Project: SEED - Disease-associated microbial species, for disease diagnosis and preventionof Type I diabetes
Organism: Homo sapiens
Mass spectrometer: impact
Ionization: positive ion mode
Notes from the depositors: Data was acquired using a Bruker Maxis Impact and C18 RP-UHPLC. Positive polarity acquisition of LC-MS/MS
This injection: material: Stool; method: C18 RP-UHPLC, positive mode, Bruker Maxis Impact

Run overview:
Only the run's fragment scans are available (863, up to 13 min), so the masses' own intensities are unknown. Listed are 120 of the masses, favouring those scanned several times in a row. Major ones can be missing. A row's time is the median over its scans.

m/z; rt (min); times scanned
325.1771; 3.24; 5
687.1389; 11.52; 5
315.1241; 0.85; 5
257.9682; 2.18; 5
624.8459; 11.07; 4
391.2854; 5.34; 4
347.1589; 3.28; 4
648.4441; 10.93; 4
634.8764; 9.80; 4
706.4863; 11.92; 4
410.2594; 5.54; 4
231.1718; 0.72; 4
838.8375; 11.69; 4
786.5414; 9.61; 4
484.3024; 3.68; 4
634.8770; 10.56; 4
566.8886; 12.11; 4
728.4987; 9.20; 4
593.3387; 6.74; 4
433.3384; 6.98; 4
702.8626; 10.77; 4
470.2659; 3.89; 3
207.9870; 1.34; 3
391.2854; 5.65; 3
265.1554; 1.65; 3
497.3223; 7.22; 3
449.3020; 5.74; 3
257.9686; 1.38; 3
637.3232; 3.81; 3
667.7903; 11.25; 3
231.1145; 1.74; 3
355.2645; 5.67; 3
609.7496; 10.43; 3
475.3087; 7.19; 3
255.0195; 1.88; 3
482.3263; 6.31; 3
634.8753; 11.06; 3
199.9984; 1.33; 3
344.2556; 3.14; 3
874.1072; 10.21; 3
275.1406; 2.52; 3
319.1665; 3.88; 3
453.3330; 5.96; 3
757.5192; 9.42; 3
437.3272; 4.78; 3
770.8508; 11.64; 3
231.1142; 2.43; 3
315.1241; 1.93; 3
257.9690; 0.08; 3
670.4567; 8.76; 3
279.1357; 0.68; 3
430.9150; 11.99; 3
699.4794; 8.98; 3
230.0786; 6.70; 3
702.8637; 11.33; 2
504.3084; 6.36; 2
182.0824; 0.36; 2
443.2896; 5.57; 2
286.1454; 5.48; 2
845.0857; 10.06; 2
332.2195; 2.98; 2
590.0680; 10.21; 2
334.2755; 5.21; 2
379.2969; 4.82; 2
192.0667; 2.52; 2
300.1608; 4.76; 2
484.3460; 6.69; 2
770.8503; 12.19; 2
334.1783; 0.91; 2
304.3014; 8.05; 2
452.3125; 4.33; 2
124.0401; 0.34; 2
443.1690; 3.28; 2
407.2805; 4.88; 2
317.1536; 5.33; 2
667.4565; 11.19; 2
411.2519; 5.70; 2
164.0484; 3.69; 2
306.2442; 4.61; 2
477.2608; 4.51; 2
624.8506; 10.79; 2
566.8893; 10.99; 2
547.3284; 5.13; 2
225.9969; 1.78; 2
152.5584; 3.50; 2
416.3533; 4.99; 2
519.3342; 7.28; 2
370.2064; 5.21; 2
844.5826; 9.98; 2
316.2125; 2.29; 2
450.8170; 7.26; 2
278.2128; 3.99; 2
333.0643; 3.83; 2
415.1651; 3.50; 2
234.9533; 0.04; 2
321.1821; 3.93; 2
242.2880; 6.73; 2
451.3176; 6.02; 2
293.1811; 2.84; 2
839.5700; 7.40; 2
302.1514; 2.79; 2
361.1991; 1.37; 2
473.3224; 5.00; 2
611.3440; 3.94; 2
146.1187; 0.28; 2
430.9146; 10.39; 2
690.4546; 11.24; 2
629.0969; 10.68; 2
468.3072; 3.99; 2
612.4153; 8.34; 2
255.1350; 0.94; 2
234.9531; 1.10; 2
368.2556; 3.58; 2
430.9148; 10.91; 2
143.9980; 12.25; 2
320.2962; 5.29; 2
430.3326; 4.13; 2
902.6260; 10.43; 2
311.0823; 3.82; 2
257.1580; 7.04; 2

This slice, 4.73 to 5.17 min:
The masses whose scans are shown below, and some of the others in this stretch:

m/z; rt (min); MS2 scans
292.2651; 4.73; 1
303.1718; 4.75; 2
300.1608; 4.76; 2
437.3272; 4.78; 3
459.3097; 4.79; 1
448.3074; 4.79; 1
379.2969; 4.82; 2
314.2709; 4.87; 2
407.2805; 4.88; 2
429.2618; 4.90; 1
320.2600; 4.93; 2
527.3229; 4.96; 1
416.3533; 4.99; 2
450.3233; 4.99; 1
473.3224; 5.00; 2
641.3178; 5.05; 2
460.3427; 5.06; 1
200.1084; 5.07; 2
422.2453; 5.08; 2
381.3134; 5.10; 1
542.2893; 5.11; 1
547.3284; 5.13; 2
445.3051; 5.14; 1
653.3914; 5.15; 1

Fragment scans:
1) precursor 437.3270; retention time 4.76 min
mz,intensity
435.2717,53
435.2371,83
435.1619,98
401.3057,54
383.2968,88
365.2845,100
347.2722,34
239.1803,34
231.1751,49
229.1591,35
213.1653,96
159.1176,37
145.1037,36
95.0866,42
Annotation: Likely formula C26H44O5 ([M+H]+, ion C26H45O5+). Likely class: Steroids and steroid derivatives.
Peak formulas, by exact mass:
95.0866: C7H11+
159.1176: C12H15+
213.1653: C16H21+
229.1591: C16H21O+
231.1751: C16H23O+
239.1803: C18H23+
365.2845: C26H37O+
383.2968: C26H39O2+ loss of 3 H2O
401.3057: C26H41O3+ loss of 2 H2O

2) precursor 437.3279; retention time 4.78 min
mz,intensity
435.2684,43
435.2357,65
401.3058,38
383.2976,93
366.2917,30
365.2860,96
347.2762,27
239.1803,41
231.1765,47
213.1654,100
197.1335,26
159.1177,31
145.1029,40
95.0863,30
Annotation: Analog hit: a known compound | CC(CCC(O)CCO)C1CCC2C3C(O)CC4CC(O)CCC4(C)C3CC(O)C12C | [M+H-H2O]+ | delta +15.9949 | +O. That gives C26H45O5+. The scaffold is a hypothesis.
Peak formulas, by exact mass:
95.0863: C7H11+
145.1029: C11H13+
159.1177: C12H15+
197.1335: C15H17+
213.1654: C16H21+
231.1765: C16H23O+
239.1803: C18H23+
365.2860: C26H37O+
383.2976: C26H39O2+ loss of 3 H2O
401.3058: C26H41O3+ loss of 2 H2O

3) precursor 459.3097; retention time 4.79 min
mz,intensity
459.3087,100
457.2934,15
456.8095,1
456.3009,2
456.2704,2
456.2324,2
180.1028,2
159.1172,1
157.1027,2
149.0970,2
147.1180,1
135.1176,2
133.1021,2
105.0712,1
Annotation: Elutes with scan 1, and together they fit one molecule, C26H44O5, as [M+H]+ there and [M+Na]+ here. The ion is then C26H44NaO5+.

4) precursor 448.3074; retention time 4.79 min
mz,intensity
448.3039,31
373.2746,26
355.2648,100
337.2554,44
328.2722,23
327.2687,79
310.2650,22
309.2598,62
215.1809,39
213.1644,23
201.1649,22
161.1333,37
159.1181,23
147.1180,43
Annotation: Likely formula C26H41NO5 ([M+H]+, ion C26H42NO5+). Likely class: Steroids and steroid derivatives.
Possible structures for C26H41NO5 [M+H]+ (probability):
CC(CCC(=O)NCC(=O)O)C1CCC2C3CCC4CC(O)CCC4(C)C3CC(=O)C12C (in silico) 0.12
none of these 0.88
Peak formulas, by exact mass:
147.1180: C11H15+
159.1181: C12H15+
161.1333: C12H17+
201.1649: C15H21+
213.1644: C16H21+
215.1809: C16H23+
309.2598: C23H33+ loss of C3H9NO5
327.2687: C23H35O+ loss of C3H7NO4
337.2554: C24H33O+
355.2648: C24H35O2+ loss of C2H7NO3
373.2746: C24H37O3+ loss of C2H5NO2
448.3039: precursor

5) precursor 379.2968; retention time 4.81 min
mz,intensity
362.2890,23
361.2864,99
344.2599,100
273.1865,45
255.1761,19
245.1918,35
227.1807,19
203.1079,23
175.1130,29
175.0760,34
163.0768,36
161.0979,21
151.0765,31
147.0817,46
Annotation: Likely formula C22H38N2O3 ([M+H]+, ion C22H39N2O3+).
Peak formulas, by exact mass:
147.0817: C10H11O+
151.0765: C9H11O2+
161.0979: C11H13O+
163.0768: C10H11O2+
175.0760: C11H11O2+
175.1130: C12H15O+
203.1079: C13H15O2+
245.1918: C17H25O+ loss of C5H14N2O2
344.2599: C22H34NO2+ loss of H2O + NH3
361.2864: C22H37N2O2+ loss of H2O

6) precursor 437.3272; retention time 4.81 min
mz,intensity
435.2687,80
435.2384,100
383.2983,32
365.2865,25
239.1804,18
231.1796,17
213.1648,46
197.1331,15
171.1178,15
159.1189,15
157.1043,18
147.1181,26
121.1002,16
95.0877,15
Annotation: Best ion formula, uncertain: C26H45O5+.

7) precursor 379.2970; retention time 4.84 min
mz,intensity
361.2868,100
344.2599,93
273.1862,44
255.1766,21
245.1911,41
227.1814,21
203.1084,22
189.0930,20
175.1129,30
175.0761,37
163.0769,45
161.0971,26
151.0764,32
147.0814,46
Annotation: Best ion formula, uncertain: C22H39N2O3+.
Peak formulas, by exact mass:
147.0814: C10H11O+
151.0764: C9H11O2+
161.0971: C11H13O+
163.0769: C10H11O2+
175.0761: C11H11O2+
175.1129: C12H15O+
189.0930: C12H13O2+
203.1084: C13H15O2+
245.1911: C17H25O+ loss of C5H14N2O2
344.2599: C22H34NO2+ loss of H2O + NH3
361.2868: C22H37N2O2+ loss of H2O

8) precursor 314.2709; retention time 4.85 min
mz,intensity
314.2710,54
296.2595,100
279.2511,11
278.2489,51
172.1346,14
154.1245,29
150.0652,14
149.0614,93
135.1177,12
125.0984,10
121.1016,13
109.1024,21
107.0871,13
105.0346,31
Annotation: Likely formula C18H35NO3 ([M+H]+, ion C18H36NO3+). A better scan would help confirm this.
Peak formulas, by exact mass:
105.0346: C7H5O+
107.0871: C8H11+
109.1024: C8H13+
121.1016: C9H13+
135.1177: C10H15+
154.1245: C9H16NO+ loss of C9H20O2
172.1346: C9H18NO2+ loss of C9H18O
278.2489: C18H32NO+ loss of 2 H2O
296.2595: C18H34NO2+ loss of H2O
314.2710: precursor

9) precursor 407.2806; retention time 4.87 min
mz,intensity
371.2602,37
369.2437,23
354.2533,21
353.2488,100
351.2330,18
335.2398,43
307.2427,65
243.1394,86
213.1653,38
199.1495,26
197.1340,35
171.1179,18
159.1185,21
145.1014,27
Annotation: [M+H]+ of C24H38O5. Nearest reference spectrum 3-alpha-7-beta-12-keto, CC(CCC(=O)O)C1CCC2C3C(O)CC4CC(O)CCC4(C)C3CC(=O)C12C; the fit is partial, so an isomer is as likely.
Peak formulas, by exact mass:
145.1014: C11H13+
159.1185: C12H15+
171.1179: C13H15+
197.1340: C15H17+
199.1495: C15H19+
213.1653: C16H21+ loss of C8H18O5
307.2427: C23H31+
335.2398: C24H31O+
353.2488: C24H33O2+ loss of 3 H2O
371.2602: C24H35O3+ loss of 2 H2O

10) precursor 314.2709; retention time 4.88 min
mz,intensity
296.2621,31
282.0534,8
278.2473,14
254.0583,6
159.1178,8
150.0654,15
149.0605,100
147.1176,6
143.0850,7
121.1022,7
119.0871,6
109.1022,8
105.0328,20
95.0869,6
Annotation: Ion formula C18H36NO3+; adduct and structure open.

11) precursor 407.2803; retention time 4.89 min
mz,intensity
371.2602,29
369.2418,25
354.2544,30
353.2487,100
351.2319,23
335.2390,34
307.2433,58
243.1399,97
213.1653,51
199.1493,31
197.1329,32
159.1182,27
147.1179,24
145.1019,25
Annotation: Formula C24H38O5, ion [M+H]+. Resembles 3-alpha-7-beta-12-keto (CC(CCC(=O)O)C1CCC2C3C(O)CC4CC(O)CCC4(C)C3CC(=O)C12C) but not peak for peak; possibly an isomer.
Peak formulas, by exact mass:
145.1019: C11H13+
147.1179: C11H15+
159.1182: C12H15+
197.1329: C15H17+
199.1493: C15H19+
213.1653: C16H21+ loss of C8H18O5
307.2433: C23H31+
335.2390: C24H31O+
353.2487: C24H33O2+ loss of 3 H2O
371.2602: C24H35O3+ loss of 2 H2O

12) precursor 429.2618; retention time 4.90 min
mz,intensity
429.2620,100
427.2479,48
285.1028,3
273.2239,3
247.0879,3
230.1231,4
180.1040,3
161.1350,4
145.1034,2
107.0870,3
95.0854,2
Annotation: Elutes with scan 9, and the two masses fit one molecule, C24H38O5, as [M+H]+ there and [M+Na]+ here. That would make the ion C24H38NaO5+.

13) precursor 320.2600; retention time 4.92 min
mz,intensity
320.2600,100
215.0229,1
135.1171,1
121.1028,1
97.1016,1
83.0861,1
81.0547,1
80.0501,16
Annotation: Likely formula C20H34NO2 ([M]+, ion C20H34NO2+).
Possible structures for C20H34NO2 [M]+ (probability):
15-pyridin-1-ium-1-ylpentadecanoic acid, O=C(O)CCCCCCCCCCCCCC[n+]1ccccc1 0.45
none of these 0.55
Peak formulas, by exact mass:
80.0501: C5H6N+
83.0861: C6H11+
97.1016: C7H13+
121.1028: C9H13+ loss of C11H21NO2
135.1171: C10H15+ loss of C10H19NO2
320.2600: precursor

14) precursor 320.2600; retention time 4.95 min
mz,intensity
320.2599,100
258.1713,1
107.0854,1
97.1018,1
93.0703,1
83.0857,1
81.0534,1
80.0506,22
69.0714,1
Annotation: Tentatively 15-pyridin-1-ium-1-ylpentadecanoic acid, O=C(O)CCCCCCCCCCCCCC[n+]1ccccc1 or a related isomer (C20H34NO2, [M]+).
Peak formulas, by exact mass:
69.0714: C5H9+
80.0506: C5H6N+
83.0857: C6H11+
93.0703: C7H9+
97.1018: C7H13+
107.0854: C8H11+
320.2599: precursor

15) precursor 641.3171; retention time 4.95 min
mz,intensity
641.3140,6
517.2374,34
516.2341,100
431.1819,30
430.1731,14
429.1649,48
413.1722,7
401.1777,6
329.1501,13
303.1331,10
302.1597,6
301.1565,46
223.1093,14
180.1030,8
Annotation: Candidate ion formulas, none certain: C33H45N4O9+, score 0.12.

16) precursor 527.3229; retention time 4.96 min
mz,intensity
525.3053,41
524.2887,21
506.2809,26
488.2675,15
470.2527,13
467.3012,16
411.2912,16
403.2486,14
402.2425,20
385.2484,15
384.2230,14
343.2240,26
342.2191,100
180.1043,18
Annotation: Precursor loses C2H4O2 to 467.3012.

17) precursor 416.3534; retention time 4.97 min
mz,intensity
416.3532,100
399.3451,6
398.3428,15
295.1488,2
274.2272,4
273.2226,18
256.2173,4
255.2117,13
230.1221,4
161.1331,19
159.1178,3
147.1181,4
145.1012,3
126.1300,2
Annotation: Formula C27H45NO2, ion [M+H]+. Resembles Tomatidine (CC1CCC2(NC1)OC1CC3C4CCC5CC(O)CCC5(C)C4CCC3(C)C1C2C) but not peak for peak; possibly an isomer.
Peak formulas, by exact mass:
145.1012: C11H13+
147.1181: C11H15+
159.1178: C12H15+
161.1331: C12H17+
255.2117: C19H27+ loss of C8H19NO2
273.2226: C19H29O+ loss of C8H17NO
398.3428: C27H44NO+ loss of H2O
416.3532: precursor

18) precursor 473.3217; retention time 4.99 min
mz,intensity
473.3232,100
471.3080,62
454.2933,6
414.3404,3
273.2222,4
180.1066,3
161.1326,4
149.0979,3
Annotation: By mass alone: 149.0979 C10H13O+. Candidate ion formulas, none certain: C28H45N2O2S+, score 0.11.

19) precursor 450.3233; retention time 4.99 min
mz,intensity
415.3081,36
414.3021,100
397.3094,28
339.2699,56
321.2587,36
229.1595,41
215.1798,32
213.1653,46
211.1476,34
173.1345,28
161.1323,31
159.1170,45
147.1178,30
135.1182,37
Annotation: Level 3: C26H43NO5 | [M+H]+ | glycodeoxycholic acid or isomer | CC(CCC(=O)NCC(=O)O)C1CCC2C3CCC4CC(O)CCC4(C)C3CC(O)C12C.
Peak formulas, by exact mass:
135.1182: C10H15+
147.1178: C11H15+
159.1170: C12H15+
173.1345: C13H17+
213.1653: C16H21+
215.1798: C16H23+
229.1595: C16H21O+
321.2587: C24H33+
339.2699: C24H35O+
414.3021: C26H40NO3+ loss of 2 H2O

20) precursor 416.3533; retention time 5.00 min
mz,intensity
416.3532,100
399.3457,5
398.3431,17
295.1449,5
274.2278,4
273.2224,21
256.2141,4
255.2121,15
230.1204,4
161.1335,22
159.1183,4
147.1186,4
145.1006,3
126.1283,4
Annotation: Tentative: Tomatidine (C27H45NO2, [M+H]+), CC1CCC2(NC1)OC1CC3C4CCC5CC(O)CCC5(C)C4CCC3(C)C1C2C, or a close isomer.
Peak formulas, by exact mass:
126.1283: C8H16N+
147.1186: C11H15+
159.1183: C12H15+
161.1335: C12H17+
255.2121: C19H27+ loss of C8H19NO2
273.2224: C19H29O+ loss of C8H17NO
398.3431: C27H44NO+ loss of H2O
416.3532: precursor

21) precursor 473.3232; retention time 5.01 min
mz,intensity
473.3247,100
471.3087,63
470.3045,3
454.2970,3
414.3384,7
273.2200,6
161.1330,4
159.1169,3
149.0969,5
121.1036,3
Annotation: Candidate ion formulas, none certain: C24H45N2O7+, score 0.16.

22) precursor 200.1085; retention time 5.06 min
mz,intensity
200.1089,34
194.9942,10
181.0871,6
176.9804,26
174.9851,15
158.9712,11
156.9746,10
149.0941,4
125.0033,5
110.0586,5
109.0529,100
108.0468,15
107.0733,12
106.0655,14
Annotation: Likely formula C13H13NO ([M+H]+, ion C13H14NO+). Likely class: Benzene and substituted derivatives.
Peak formulas, by exact mass:
106.0655: C7H8N+ loss of C6H6O
107.0733: C7H9N+•
109.0529: C6H7NO+•
200.1089: precursor

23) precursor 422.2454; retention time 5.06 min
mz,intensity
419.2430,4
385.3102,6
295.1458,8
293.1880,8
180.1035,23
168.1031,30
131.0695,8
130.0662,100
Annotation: Likely formula C25H31N3O3 ([M+H]+, ion C25H32N3O3+).
Peak formulas, by exact mass:
130.0662: C9H8N+
168.1031: C9H14NO2+
180.1035: C10H14NO2+
293.1880: C16H25N2O3+ loss of C9H7N
295.1458: C18H19N2O2+ loss of C7H13NO

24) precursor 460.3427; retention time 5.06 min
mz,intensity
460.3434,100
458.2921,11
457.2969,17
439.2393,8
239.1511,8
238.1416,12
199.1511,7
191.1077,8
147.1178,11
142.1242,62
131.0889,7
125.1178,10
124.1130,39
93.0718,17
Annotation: By mass alone: 147.1178 C11H15+, 124.1130 C8H14N+, 93.0718 C7H9+.

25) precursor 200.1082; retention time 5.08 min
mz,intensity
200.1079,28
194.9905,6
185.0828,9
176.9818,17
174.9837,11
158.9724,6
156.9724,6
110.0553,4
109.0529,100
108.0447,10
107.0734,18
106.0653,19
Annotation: Likely formula C13H13NO ([M+H]+, ion C13H14NO+). Likely class: Benzene and substituted derivatives. A better scan would help confirm this.
Peak formulas, by exact mass:
106.0653: C7H8N+ loss of C6H6O
107.0734: C7H9N+•
108.0447: C6H6NO+ loss of C7H8
109.0529: C6H7NO+•
200.1079: precursor

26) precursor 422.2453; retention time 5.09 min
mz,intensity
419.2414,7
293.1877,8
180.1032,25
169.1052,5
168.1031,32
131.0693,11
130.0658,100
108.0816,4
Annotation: Likely formula C25H31N3O3 ([M+H]+, ion C25H32N3O3+).
Peak formulas, by exact mass:
108.0816: C7H10N+
130.0658: C9H8N+
168.1031: C9H14NO2+
180.1032: C10H14NO2+
293.1877: C16H25N2O3+ loss of C9H7N

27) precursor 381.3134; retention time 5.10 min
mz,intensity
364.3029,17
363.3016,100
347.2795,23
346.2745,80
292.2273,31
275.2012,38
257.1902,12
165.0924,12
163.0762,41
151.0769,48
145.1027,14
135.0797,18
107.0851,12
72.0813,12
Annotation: Best ion formula, uncertain: C22H41N2O3+.
Peak formulas, by exact mass:
72.0813: C4H10N+
107.0851: C8H11+
145.1027: C11H13+
151.0769: C9H11O2+
163.0762: C10H11O2+
165.0924: C10H13O2+
292.2273: C18H30NO2+ loss of C4H11NO
346.2745: C22H36NO2+ loss of H2O + NH3
363.3016: C22H39N2O2+ loss of H2O

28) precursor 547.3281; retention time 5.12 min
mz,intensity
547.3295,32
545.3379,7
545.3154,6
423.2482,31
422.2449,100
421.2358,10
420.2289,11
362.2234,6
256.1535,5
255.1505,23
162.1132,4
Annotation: Likely formula C32H42N4O4 ([M+H]+, ion C32H43N4O4+). Likely class: Tetrapyrroles and derivatives.
Peak formulas, by exact mass:
162.1132: C7H16NO3+
255.1505: C16H19N2O+
362.2234: C23H28N3O+ loss of C9H15NO3
420.2289: C25H30N3O3+ loss of C7H13NO
422.2449: C25H32N3O3+ loss of C7H11NO
547.3295: precursor

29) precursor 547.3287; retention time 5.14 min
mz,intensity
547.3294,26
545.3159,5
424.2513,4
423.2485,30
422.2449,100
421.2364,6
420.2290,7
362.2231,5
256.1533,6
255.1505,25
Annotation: Likely formula C32H42N4O4 ([M+H]+, ion C32H43N4O4+).
Peak formulas, by exact mass:
255.1505: C16H19N2O+
420.2290: C25H30N3O3+ loss of C7H13NO
422.2449: C25H32N3O3+ loss of C7H11NO
547.3294: precursor

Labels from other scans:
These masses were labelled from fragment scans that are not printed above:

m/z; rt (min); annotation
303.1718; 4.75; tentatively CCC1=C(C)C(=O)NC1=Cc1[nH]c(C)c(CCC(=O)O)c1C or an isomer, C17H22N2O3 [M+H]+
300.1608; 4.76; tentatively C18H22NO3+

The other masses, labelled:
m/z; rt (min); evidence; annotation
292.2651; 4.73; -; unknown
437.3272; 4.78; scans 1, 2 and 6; probably C26H44O5 [M+H]+
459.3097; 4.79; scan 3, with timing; probably [M+Na]+ of the molecule that gives 437.3272 (C26H44O5)
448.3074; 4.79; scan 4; probably C26H41NO5 [M+H]+
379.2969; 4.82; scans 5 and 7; probably C22H38N2O3 [M+H]+
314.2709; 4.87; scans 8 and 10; probably C18H35NO3 [M+H]+
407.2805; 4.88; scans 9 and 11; tentatively 3-alpha-7-beta-12-keto or an isomer, C24H38O5 [M+H]+
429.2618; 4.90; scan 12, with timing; probably [M+Na]+ of the molecule that gives 407.2805 (tentatively 3-alpha-7-beta-12-keto or an isomer)
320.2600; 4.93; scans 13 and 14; tentatively 15-pyridin-1-ium-1-ylpentadecanoic acid or an isomer, C20H34NO2 [M]+
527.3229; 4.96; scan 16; unknown
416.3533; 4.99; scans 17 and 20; tentatively Tomatidine or an isomer, C27H45NO2 [M+H]+
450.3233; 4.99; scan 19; tentatively glycodeoxycholic acid or an isomer, C26H43NO5 [M+H]+
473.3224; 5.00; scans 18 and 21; unknown
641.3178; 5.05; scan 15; unknown
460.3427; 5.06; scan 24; unknown
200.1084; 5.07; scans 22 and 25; probably C13H13NO [M+H]+
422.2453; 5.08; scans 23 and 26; probably C25H31N3O3 [M+H]+
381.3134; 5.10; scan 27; tentatively C22H41N2O3+
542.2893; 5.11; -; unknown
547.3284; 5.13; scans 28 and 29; probably C32H42N4O4 [M+H]+
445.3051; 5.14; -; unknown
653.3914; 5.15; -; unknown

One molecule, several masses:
- At 4.78 min, 2 masses probably come from one molecule, C26H44O5: 437.3272 [M+H]+ and 459.3097 [M+Na]+.
- At 4.88 min, 2 masses probably come from one molecule, tentatively 3-alpha-7-beta-12-keto or an isomer (C24H38O5): 407.2805 [M+H]+ and 429.2618 [M+Na]+.